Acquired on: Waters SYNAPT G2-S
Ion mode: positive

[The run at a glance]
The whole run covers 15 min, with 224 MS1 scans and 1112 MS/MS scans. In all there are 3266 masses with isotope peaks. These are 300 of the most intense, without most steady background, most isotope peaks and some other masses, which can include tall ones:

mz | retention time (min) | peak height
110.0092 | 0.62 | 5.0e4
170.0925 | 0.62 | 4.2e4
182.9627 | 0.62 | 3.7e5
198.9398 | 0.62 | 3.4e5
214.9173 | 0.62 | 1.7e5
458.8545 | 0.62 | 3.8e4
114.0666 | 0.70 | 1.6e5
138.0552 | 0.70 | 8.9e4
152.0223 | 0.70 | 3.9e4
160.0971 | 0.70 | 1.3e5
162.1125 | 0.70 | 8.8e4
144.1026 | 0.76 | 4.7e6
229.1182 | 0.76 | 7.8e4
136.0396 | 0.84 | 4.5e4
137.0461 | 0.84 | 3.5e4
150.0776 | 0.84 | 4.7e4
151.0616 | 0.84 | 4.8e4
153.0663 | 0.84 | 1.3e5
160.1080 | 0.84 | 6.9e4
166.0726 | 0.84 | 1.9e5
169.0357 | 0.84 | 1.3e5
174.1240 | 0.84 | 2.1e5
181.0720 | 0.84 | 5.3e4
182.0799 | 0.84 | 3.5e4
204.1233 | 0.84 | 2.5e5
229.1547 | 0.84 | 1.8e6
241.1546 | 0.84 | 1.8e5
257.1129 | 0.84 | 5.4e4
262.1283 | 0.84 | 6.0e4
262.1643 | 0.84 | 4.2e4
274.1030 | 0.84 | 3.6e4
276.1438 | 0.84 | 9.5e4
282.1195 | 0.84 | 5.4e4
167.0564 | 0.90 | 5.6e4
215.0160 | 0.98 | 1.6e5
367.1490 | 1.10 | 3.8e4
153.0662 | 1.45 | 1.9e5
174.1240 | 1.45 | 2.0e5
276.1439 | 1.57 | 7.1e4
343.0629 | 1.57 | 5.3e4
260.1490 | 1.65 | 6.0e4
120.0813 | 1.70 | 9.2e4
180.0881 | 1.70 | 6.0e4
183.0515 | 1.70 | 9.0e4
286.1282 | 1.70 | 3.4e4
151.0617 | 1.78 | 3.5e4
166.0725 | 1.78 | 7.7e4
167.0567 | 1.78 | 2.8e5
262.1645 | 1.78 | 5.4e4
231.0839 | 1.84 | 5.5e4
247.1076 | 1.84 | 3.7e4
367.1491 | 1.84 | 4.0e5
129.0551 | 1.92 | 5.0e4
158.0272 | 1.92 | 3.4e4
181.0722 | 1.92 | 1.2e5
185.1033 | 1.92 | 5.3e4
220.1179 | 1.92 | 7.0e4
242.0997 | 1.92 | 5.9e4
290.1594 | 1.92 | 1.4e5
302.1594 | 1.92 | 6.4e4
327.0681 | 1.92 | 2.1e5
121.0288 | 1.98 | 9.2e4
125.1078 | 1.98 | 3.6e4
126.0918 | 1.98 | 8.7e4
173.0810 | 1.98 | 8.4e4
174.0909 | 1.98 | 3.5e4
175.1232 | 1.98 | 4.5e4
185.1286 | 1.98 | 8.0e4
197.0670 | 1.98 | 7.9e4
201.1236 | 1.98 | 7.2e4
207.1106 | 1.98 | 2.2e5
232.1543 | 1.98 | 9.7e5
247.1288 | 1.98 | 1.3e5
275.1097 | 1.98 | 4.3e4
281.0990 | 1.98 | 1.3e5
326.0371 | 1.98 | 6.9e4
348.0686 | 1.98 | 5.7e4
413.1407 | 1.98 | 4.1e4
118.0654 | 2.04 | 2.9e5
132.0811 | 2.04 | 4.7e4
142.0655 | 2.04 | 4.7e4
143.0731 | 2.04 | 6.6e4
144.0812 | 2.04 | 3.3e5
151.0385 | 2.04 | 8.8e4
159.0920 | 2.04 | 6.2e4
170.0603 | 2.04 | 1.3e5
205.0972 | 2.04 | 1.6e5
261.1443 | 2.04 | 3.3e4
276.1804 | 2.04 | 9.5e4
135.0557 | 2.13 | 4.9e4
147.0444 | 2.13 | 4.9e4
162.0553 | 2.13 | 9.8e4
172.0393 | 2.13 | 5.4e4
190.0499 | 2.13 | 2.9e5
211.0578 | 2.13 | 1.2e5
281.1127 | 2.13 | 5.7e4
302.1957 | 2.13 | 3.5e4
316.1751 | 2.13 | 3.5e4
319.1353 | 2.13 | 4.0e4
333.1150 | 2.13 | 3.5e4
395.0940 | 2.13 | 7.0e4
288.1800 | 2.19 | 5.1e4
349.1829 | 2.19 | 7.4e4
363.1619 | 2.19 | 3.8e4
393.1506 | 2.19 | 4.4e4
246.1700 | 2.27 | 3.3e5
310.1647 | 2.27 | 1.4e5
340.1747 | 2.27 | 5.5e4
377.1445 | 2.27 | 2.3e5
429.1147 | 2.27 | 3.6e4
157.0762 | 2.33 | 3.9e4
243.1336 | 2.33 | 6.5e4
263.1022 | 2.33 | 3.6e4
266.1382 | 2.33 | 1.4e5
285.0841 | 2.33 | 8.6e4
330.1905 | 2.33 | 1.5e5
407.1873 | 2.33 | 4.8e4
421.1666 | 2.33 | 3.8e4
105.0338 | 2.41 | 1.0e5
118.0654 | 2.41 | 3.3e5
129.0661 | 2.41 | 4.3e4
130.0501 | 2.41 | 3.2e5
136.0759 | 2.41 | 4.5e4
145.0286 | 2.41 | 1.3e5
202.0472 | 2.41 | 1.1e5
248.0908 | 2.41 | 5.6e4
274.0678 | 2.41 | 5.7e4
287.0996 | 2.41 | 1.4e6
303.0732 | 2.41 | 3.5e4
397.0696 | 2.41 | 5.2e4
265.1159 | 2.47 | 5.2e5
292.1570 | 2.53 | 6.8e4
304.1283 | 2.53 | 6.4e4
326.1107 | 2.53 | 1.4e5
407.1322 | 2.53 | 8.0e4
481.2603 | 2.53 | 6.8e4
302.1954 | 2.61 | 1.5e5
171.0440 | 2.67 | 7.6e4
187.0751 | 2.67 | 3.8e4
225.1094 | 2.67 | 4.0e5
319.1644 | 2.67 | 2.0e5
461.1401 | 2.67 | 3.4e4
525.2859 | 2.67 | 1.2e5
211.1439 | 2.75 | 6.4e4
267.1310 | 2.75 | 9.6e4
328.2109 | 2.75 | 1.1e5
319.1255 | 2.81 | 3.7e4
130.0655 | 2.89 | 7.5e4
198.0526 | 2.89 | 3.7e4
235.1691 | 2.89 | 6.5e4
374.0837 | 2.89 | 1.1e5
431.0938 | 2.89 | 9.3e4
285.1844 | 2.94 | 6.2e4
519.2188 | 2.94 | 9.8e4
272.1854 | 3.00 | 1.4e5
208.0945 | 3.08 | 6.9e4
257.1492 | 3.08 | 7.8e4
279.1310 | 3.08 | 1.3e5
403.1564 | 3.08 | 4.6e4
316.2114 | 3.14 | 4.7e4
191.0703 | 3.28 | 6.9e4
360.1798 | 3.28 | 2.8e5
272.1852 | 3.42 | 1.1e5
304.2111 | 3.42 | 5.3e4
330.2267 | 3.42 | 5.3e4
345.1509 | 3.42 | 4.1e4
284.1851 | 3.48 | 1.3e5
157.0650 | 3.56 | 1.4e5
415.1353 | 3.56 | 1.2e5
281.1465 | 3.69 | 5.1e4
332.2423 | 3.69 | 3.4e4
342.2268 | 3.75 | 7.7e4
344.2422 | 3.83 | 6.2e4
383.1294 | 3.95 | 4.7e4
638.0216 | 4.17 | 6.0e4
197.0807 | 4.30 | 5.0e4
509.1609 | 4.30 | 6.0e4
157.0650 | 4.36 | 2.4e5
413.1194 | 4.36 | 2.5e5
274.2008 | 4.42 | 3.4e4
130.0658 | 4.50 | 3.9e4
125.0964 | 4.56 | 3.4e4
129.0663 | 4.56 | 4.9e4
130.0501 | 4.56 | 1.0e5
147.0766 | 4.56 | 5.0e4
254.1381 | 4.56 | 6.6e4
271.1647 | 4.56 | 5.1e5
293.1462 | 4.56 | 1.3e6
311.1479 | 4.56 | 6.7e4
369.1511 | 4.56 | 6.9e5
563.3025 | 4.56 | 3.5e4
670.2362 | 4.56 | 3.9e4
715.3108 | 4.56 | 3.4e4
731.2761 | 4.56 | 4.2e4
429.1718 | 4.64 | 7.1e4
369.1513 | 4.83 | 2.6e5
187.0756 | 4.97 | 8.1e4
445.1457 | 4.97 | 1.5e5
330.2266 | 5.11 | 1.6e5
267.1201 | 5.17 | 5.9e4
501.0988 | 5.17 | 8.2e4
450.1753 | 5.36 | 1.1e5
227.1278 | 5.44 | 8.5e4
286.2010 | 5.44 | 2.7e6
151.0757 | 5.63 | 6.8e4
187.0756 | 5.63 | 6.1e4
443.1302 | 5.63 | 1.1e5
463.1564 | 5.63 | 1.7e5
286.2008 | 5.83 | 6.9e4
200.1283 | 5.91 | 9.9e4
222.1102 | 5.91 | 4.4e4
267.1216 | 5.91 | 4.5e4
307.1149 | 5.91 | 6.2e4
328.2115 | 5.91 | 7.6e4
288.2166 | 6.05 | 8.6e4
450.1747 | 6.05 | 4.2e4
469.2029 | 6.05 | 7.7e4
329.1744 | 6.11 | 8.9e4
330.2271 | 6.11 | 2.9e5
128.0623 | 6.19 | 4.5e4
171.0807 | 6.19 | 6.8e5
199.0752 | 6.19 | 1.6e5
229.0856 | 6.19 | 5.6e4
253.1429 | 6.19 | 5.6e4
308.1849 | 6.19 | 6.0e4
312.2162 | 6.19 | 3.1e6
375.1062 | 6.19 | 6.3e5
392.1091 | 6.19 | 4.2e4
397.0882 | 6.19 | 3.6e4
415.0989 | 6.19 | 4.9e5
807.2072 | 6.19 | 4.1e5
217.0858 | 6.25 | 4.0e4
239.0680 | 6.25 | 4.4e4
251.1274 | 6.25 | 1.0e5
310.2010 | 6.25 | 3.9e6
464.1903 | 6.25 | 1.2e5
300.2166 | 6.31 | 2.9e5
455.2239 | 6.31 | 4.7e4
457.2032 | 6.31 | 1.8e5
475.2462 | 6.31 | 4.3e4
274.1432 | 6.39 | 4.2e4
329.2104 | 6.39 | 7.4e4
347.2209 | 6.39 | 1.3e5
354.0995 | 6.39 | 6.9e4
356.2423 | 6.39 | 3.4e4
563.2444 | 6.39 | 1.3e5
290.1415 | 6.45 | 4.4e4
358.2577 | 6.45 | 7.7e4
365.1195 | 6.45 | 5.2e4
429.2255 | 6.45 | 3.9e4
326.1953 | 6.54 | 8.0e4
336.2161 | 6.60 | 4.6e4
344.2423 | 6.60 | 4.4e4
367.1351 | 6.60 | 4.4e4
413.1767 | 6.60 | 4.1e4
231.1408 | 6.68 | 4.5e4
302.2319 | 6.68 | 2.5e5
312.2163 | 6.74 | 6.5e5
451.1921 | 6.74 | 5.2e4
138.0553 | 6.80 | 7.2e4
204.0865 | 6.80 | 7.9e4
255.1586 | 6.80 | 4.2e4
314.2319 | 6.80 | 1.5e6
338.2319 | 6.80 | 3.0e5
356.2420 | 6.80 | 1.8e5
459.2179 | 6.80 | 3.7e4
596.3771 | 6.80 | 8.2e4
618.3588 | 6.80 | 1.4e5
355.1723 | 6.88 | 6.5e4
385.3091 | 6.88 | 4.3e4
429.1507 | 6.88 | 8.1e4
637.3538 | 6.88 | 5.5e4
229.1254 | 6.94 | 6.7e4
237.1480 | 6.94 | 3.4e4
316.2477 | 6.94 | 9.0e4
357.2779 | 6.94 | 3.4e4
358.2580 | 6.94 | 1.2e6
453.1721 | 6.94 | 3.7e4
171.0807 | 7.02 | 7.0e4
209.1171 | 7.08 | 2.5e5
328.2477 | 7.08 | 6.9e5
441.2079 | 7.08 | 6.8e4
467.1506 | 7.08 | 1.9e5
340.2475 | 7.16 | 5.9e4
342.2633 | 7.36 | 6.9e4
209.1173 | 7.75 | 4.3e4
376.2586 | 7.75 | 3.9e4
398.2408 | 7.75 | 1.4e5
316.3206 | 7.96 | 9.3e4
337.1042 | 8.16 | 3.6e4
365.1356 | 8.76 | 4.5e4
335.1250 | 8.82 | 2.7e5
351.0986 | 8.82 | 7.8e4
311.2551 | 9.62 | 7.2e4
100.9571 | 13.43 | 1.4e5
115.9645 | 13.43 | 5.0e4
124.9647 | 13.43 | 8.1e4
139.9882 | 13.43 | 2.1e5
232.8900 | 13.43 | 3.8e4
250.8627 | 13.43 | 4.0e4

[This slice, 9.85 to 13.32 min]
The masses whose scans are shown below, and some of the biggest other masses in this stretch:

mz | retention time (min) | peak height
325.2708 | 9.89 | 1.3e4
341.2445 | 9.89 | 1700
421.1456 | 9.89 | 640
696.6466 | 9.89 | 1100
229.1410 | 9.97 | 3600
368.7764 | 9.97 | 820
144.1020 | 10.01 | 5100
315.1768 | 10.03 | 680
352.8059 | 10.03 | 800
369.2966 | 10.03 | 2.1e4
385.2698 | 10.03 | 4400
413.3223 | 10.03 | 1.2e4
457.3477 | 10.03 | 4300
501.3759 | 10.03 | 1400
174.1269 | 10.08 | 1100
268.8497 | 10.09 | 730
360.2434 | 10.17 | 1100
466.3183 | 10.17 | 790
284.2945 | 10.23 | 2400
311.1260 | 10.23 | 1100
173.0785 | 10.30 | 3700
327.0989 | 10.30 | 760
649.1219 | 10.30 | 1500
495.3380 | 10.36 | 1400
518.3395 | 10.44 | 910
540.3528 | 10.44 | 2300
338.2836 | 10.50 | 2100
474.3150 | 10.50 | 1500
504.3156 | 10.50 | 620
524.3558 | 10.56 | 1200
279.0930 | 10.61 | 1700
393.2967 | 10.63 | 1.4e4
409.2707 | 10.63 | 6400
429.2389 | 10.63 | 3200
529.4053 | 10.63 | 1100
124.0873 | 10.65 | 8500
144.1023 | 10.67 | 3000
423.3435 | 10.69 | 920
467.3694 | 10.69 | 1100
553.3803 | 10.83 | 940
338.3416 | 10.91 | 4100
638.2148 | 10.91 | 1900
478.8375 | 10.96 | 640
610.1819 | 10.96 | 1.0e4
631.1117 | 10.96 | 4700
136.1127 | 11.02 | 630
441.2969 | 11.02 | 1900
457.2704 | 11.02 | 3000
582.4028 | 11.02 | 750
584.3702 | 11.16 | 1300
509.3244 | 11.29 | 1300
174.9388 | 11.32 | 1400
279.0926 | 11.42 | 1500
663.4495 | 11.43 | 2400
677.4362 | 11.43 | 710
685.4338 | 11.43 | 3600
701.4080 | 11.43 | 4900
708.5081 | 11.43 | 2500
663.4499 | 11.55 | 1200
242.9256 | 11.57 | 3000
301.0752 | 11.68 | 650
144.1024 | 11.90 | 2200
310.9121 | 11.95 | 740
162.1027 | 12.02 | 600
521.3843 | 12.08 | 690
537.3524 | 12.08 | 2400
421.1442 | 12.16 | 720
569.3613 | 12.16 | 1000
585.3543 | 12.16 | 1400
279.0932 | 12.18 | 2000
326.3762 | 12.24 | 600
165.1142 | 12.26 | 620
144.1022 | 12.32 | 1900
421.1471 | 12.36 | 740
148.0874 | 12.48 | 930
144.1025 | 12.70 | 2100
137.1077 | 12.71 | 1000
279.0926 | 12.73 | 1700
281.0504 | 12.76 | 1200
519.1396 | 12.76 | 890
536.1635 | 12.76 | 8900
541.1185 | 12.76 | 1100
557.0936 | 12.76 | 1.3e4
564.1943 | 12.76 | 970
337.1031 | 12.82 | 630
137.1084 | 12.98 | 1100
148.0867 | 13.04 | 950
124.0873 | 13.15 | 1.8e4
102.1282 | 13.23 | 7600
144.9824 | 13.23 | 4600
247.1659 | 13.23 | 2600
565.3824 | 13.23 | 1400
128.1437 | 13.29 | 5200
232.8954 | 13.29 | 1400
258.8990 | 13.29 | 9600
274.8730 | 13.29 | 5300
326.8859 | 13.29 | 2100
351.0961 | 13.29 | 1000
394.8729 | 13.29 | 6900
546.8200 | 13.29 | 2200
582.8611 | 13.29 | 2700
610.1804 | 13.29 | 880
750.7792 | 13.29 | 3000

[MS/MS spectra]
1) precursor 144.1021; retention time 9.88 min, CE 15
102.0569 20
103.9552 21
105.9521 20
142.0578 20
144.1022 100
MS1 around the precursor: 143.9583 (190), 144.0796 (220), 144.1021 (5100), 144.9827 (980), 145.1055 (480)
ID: Tentative composition C7H14NO2+.

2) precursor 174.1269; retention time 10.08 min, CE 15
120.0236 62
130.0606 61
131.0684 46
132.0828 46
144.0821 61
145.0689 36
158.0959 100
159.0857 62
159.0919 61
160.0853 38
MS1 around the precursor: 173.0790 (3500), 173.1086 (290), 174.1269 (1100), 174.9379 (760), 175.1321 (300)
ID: Fragment formulas: 158.0959 C11H12N+, 144.0821 C10H10N+. Tentative composition C12H16N+. Some main peaks are unassigned, so the spectrum may be mixed. The spectrum may be mixed.

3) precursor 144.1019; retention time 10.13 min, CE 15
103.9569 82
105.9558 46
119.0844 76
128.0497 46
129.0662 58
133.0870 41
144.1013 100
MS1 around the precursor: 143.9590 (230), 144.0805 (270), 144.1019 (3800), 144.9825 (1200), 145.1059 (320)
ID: Tentative composition C7H14NO2+. Some main peaks are unassigned, so the spectrum may be mixed.

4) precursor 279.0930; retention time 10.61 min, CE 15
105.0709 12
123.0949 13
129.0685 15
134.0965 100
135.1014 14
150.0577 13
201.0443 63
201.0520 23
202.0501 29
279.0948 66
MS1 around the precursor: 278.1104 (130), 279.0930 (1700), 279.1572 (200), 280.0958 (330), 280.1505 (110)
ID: The ion is C18H16OP+. This scan alone may not settle the call. Some main peaks are unassigned, so the spectrum may be mixed.

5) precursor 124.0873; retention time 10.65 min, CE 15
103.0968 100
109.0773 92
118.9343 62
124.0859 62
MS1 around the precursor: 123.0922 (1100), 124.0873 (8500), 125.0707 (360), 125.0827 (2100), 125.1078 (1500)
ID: Tentative composition C6H10N3+. This scan alone may not settle the call.

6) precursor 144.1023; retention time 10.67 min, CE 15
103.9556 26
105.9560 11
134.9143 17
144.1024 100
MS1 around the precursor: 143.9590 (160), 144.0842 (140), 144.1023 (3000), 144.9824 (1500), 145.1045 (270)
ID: Tentative composition C7H14NO2+. This scan alone may not settle the call.

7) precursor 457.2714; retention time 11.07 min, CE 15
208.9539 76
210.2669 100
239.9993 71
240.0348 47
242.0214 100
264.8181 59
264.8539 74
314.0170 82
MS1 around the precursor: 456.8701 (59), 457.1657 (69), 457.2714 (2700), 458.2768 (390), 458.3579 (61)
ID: The ion is C26H42KO4+. This ion alone may not settle the call. Some main peaks are unassigned, so the spectrum may be mixed.

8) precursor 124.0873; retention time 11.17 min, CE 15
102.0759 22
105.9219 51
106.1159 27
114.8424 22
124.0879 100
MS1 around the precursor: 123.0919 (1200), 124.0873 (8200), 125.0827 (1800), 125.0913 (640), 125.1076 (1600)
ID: The ion is C6H10N3+. This scan alone may not settle the call. Some main peaks are unassigned, so the spectrum may be mixed.

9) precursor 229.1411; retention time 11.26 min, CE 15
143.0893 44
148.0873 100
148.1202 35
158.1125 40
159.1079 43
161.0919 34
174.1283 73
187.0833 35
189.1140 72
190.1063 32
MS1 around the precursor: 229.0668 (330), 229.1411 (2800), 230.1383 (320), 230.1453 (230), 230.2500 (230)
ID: No confident match or formula.

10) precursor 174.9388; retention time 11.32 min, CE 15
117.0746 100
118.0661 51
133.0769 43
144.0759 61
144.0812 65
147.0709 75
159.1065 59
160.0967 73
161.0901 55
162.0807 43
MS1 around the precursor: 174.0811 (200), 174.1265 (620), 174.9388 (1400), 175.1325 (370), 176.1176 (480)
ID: No annotation. The spectrum may be mixed.

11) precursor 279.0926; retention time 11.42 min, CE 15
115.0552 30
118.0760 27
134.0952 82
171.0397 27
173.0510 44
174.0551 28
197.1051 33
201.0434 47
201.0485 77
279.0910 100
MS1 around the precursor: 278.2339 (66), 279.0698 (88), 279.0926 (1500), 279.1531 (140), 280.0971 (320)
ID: The ion is C18H16OP+. This scan alone may not settle the call. Some main peaks are unassigned, so the spectrum may be mixed.

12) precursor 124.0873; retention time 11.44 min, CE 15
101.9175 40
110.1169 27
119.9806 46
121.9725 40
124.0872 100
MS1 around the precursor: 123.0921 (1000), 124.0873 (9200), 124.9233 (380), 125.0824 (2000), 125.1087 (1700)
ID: Tentative composition C6H10N3+. This scan alone may not settle the call. Some main peaks are unassigned, so the spectrum may be mixed.

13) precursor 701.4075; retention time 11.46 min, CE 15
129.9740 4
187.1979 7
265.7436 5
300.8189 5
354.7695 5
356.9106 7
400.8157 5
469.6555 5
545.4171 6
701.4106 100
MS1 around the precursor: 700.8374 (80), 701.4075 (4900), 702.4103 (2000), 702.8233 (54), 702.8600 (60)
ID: Tentative composition C42H63KO4P+. This ion alone may not settle the call.

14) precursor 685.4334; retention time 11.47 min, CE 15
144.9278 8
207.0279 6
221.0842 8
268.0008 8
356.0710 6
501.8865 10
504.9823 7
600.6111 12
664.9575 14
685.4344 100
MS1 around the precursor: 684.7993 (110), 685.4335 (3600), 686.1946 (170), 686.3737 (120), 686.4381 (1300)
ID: Elutes with scan 13, and the two masses fit one molecule, C42H63O4P, as [M+K]+ there and [M+Na]+ here. That would make the ion C42H63NaO4P+.

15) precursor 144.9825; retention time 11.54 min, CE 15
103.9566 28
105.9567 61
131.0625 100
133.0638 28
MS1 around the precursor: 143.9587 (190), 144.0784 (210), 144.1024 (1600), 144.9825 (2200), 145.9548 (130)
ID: Tentative composition C5H2N2NaS+. This scan alone may not settle the call. Some main peaks are unassigned, so the spectrum may be mixed.

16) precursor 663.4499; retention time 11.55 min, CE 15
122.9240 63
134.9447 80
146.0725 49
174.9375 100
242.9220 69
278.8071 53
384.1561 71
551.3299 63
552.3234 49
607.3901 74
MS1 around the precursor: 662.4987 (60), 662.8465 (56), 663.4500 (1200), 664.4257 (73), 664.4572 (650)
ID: Neutral losses: C4H8 to 607.3901. Tentative composition C42H64O4P+. This scan alone may not settle the call. Some main peaks are unassigned, so the spectrum may be mixed.

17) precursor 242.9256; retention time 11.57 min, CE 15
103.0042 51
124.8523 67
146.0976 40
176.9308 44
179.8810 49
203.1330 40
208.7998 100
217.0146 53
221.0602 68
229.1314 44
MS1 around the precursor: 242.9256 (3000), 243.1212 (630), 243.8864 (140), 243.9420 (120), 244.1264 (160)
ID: No annotation.

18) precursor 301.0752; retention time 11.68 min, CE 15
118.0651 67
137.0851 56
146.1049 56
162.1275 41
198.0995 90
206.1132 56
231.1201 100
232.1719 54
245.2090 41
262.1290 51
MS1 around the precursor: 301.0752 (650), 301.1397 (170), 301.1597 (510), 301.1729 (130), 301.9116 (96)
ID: The ion is C18H15NaOP+. This ion alone may not settle the call. Some main peaks are unassigned, so the spectrum may be mixed. The spectrum may be mixed.

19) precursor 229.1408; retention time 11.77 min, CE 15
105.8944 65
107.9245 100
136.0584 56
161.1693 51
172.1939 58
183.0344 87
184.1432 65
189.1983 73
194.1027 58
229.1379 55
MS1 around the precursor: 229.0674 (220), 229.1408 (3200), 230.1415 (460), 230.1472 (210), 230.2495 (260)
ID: Neutral losses: H2O + NH3 to 194.1027.

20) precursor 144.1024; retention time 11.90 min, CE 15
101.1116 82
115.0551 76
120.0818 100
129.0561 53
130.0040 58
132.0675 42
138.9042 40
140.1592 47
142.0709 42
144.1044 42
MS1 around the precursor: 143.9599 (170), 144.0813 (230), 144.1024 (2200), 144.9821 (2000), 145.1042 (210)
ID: Tentative composition C7H14NO2+. This scan alone may not settle the call. Some main peaks are unassigned, so the spectrum may be mixed.

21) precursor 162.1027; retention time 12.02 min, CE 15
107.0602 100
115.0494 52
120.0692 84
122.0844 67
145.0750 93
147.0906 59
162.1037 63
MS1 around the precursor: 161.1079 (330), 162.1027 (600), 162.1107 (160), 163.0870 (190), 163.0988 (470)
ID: Assigned ions: 145.0750 C9H9N2+, 107.0602 C6H7N2+. Tentative composition C9H12N3+. Confidence 0.88. The spectrum may be mixed.
Chance of each structure for C9H11N3 [M+H]+:
- 14% 3,5,12-triazatricyclo[7.2.1.02,7]dodeca-2,4,6-triene, c1ncc2c(n1)C1CCC(C2)N1
- 5% 4,5,12-triazatricyclo[7.2.1.02,7]dodeca-2,4,6-triene, c1nncc2c1CC1CCC2N1
- 4% 6-[(1E,3E)-4-aminobuta-1,3-dienyl]pyridin-2-amine, NC=CC=Cc1cccc(N)n1
- 77% not listed

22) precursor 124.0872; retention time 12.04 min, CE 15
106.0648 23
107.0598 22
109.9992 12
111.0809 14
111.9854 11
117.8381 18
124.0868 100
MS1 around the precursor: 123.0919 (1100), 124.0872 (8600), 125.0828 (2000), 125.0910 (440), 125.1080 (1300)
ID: Neutral losses: NH3 to 107.0598. The ion is C6H10N3+. This scan alone may not settle the call.

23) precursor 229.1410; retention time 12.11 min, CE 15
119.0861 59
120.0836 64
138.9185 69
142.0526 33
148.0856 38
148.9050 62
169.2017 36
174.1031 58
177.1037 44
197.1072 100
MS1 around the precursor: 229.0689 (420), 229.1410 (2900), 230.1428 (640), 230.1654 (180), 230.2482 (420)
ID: No annotation.

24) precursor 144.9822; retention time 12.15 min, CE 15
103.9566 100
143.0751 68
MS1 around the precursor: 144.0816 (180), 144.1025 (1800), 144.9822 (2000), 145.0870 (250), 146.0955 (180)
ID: Tentative composition C5H2N2NaS+. This scan alone may not settle the call.

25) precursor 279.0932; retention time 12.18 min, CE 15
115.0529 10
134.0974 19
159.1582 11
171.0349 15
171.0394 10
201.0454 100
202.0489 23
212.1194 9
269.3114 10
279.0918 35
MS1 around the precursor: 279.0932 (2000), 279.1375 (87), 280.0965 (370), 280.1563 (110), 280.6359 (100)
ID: Neutral losses: C6H6 to 201.0454. [M+H]+ of C18H15OP; best candidate, uncertain: Triphenylphosphine oxide, O=P(c1ccccc1)(c1ccccc1)c1ccccc1. Confidence 0.62. Class: Benzene and substituted derivatives.
Chance of each structure for C18H15OP [M+H]+:
- 62% Triphenylphosphine oxide, O=P(c1ccccc1)(c1ccccc1)c1ccccc1
- 38% not listed

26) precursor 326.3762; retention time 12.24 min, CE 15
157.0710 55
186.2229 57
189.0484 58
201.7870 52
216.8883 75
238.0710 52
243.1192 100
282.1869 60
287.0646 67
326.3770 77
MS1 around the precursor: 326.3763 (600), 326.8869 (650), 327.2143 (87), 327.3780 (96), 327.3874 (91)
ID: Tentative composition C22H48N+. This scan alone may not settle the call. Some main peaks are unassigned, so the spectrum may be mixed. The spectrum may be mixed.

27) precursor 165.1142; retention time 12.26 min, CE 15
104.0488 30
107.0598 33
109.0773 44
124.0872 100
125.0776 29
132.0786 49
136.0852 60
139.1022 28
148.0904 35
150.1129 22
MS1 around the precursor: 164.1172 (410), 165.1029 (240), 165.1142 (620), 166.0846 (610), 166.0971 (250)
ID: Tentative composition C8H13N4+. This scan alone may not settle the call. The spectrum may be mixed.

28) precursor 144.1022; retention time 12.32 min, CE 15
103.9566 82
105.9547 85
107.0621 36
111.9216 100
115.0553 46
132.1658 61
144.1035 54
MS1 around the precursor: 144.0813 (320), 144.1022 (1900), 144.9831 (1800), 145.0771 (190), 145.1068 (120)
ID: Tentative composition C7H14NO2+. Some main peaks are unassigned, so the spectrum may be mixed.

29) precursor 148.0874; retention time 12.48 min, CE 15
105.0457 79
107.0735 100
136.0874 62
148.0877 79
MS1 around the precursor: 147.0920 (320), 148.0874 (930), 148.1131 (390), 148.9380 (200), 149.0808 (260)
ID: Tentative composition C8H10N3+. This scan alone may not settle the call. Confidence 0.79. The spectrum may be mixed.

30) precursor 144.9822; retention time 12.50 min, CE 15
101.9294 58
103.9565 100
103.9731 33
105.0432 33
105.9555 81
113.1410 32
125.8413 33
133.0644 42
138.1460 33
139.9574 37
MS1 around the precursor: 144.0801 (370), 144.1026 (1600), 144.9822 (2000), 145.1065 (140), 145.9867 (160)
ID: Tentative composition C5H2N2NaS+. This scan alone may not settle the call. Some main peaks are unassigned, so the spectrum may be mixed.

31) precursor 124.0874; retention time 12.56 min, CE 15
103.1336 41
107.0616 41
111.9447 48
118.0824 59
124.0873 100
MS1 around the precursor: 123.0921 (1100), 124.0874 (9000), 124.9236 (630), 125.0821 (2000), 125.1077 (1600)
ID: Neutral losses: NH3 to 107.0616. The ion is C6H10N3+. This scan alone may not settle the call. Some main peaks are unassigned, so the spectrum may be mixed.

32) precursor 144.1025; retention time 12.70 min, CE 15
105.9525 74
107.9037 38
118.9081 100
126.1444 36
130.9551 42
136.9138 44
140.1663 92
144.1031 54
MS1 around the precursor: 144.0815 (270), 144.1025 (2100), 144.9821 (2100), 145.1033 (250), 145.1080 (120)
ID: The ion is C7H14NO2+. This scan alone may not settle the call. Some main peaks are unassigned, so the spectrum may be mixed.

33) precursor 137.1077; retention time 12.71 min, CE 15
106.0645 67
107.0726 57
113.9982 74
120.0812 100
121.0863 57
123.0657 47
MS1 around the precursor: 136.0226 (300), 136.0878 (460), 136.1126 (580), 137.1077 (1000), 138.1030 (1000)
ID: Neutral losses: NH3 to 120.0812, CH5N to 106.0645. Peaks explained: 120.0812 C8H10N+, 106.0645 C7H8N+. C8H13N2+; most likely C8H12N2 as [M+H]+. No structure assigned. Confidence 0.82. The spectrum may be mixed.
Chance of each structure for C8H12N2 [M+H]+:
- 16% (2,4-dimethylphenyl)hydrazine, Cc1ccc(NN)c(C)c1
- 84% not listed

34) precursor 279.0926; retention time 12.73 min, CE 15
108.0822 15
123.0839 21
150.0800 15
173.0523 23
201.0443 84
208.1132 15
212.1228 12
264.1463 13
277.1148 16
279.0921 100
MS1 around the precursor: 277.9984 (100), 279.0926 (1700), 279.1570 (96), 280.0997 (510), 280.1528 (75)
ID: The ion is C18H16OP+. Some main peaks are unassigned, so the spectrum may be mixed.

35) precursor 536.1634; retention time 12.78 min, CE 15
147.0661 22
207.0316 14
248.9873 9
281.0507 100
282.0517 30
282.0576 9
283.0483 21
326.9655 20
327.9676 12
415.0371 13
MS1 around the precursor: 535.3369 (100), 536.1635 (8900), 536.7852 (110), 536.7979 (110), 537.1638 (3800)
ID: Likely siloxane background ion. Confidence 0.95.

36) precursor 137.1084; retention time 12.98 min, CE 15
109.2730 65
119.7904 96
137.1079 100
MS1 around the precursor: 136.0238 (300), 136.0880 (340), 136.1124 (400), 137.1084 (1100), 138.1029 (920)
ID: Tentative composition C8H13N2+. This scan alone may not settle the call. The spectrum may be mixed.

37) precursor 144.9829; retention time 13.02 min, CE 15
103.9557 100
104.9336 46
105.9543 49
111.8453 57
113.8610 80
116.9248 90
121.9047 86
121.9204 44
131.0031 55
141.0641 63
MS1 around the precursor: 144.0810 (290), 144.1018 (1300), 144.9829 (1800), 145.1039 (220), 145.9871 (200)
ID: Tentative composition C5H2N2NaS+. This scan alone may not settle the call. Some main peaks are unassigned, so the spectrum may be mixed.

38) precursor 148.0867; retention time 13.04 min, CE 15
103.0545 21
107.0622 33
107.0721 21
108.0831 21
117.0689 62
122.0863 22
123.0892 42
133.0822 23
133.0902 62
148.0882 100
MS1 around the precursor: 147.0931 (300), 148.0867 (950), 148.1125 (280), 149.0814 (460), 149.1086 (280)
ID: Tentative composition C8H10N3+. This scan alone may not settle the call. Some main peaks are unassigned, so the spectrum may be mixed. The spectrum may be mixed.

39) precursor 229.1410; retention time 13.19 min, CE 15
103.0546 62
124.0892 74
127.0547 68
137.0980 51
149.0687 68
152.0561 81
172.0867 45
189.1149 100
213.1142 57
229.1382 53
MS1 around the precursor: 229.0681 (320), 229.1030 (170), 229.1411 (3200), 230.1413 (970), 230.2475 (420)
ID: Unassigned.

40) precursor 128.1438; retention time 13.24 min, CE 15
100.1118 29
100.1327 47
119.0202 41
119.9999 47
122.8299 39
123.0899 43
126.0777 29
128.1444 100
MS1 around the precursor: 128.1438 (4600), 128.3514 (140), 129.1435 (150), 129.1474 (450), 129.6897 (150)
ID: Neutral losses: C2H4 to 100.1118. The ion is C8H18N+. This scan alone may not settle the call. Some main peaks are unassigned, so the spectrum may be mixed.

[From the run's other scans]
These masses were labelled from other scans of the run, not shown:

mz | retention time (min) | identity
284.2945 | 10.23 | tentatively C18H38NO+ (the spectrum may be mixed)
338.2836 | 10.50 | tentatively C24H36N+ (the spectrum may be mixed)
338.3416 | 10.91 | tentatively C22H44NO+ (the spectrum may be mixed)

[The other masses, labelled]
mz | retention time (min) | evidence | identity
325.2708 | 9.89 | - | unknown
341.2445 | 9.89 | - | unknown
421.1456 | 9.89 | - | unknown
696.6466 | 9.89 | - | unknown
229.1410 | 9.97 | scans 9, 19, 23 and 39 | unknown
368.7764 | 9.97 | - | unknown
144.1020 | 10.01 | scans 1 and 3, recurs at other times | tentatively C7H14NO2+ (perhaps background, or a peak's tail)
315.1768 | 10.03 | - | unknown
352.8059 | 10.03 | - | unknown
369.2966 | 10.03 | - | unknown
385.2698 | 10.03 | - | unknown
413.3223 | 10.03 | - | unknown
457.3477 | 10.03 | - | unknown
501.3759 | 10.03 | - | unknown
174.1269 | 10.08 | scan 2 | tentatively C12H16N+ (the spectrum may be mixed)
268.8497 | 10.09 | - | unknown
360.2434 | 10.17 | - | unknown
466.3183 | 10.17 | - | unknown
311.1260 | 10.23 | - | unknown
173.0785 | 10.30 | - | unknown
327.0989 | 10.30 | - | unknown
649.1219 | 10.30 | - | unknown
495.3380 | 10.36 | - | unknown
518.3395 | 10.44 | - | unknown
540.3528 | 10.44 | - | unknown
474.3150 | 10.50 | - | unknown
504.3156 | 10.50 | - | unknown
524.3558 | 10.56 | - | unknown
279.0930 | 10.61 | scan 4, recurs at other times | probably C18H16OP+ (the spectrum may be mixed) (perhaps background, or a peak's tail)
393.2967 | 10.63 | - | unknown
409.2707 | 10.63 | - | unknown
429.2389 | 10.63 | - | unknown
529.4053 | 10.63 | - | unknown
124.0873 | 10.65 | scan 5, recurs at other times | tentatively C6H10N3+ (perhaps background, or a peak's tail)
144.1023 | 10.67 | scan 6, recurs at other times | tentatively C7H14NO2+ (perhaps background, or a peak's tail)
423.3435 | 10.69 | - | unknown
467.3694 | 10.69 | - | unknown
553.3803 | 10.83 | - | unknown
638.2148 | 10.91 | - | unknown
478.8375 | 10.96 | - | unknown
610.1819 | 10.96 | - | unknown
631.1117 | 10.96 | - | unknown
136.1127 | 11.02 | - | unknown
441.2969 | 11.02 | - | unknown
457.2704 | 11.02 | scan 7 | probably C26H42KO4+ (the spectrum may be mixed)
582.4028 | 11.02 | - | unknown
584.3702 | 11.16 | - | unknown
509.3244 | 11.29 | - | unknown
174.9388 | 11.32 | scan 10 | unknown
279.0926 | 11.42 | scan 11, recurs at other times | probably C18H16OP+ (the spectrum may be mixed) (perhaps background, or a peak's tail)
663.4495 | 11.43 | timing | probably [M+H]+ of the molecule that gives 701.4080 (tentatively C42H63O4P)
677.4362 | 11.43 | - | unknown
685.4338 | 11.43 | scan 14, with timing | probably [M+Na]+ of the molecule that gives 701.4080 (tentatively C42H63O4P)
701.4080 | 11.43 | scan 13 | tentatively C42H63KO4P+, which with 663.4495 and 685.4338 fits [M+K]+ of C42H63O4P
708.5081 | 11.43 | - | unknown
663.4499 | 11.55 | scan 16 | tentatively C42H64O4P+ (the spectrum may be mixed)
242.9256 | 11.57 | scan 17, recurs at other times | unknown (perhaps background, or a peak's tail)
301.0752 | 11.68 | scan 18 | probably C18H15NaOP+ (the spectrum may be mixed)
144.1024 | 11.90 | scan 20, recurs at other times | tentatively C7H14NO2+ (the spectrum may be mixed) (perhaps background, or a peak's tail)
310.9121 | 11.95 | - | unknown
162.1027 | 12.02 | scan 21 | tentatively C9H12N3+ (the spectrum may be mixed)
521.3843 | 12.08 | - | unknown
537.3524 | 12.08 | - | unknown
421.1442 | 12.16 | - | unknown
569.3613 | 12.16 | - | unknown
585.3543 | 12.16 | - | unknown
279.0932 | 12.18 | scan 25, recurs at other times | tentatively Triphenylphosphine oxide, C18H15OP [M+H]+, usually a lab contaminant (perhaps background, or a peak's tail)
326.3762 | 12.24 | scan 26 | tentatively C22H48N+ (the spectrum may be mixed)
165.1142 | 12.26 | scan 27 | tentatively C8H13N4+ (the spectrum may be mixed)
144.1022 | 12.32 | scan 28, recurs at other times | tentatively C7H14NO2+ (the spectrum may be mixed) (perhaps background, or a peak's tail)
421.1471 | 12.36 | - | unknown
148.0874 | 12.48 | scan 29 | tentatively C8H10N3+ (the spectrum may be mixed)
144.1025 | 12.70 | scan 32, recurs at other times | probably C7H14NO2+ (the spectrum may be mixed) (perhaps background, or a peak's tail)
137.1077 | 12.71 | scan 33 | probably C8H12N2 [M+H]+ (the spectrum may be mixed)
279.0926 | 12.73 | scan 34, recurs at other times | probably C18H16OP+ (the spectrum may be mixed) (perhaps background, or a peak's tail)
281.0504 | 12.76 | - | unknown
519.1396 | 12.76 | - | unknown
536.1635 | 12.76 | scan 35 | probably a siloxane background ion
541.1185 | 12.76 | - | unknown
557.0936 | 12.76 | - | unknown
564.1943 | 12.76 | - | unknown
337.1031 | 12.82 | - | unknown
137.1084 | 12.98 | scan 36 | tentatively C8H13N2+ (the spectrum may be mixed)
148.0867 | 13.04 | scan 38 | tentatively C8H10N3+ (the spectrum may be mixed)
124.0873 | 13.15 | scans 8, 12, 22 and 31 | probably C6H10N3+ (the spectrum may be mixed)
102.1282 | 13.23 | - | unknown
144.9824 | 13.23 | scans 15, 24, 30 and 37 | tentatively C5H2N2NaS+ (the spectrum may be mixed)
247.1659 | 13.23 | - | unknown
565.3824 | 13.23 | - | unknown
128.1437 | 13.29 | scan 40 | probably C8H18N+ (the spectrum may be mixed)
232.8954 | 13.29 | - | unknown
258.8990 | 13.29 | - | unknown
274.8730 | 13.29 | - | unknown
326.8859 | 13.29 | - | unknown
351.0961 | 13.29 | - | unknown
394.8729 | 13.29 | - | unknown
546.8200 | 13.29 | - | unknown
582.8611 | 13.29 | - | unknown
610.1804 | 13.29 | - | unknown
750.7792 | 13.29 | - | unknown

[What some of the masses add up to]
- At 11.43 min, 3 masses probably come from one molecule, C42H63O4P: 701.4080 [M+K]+, 663.4495 [M+H]+ and 685.4338 [M+Na]+.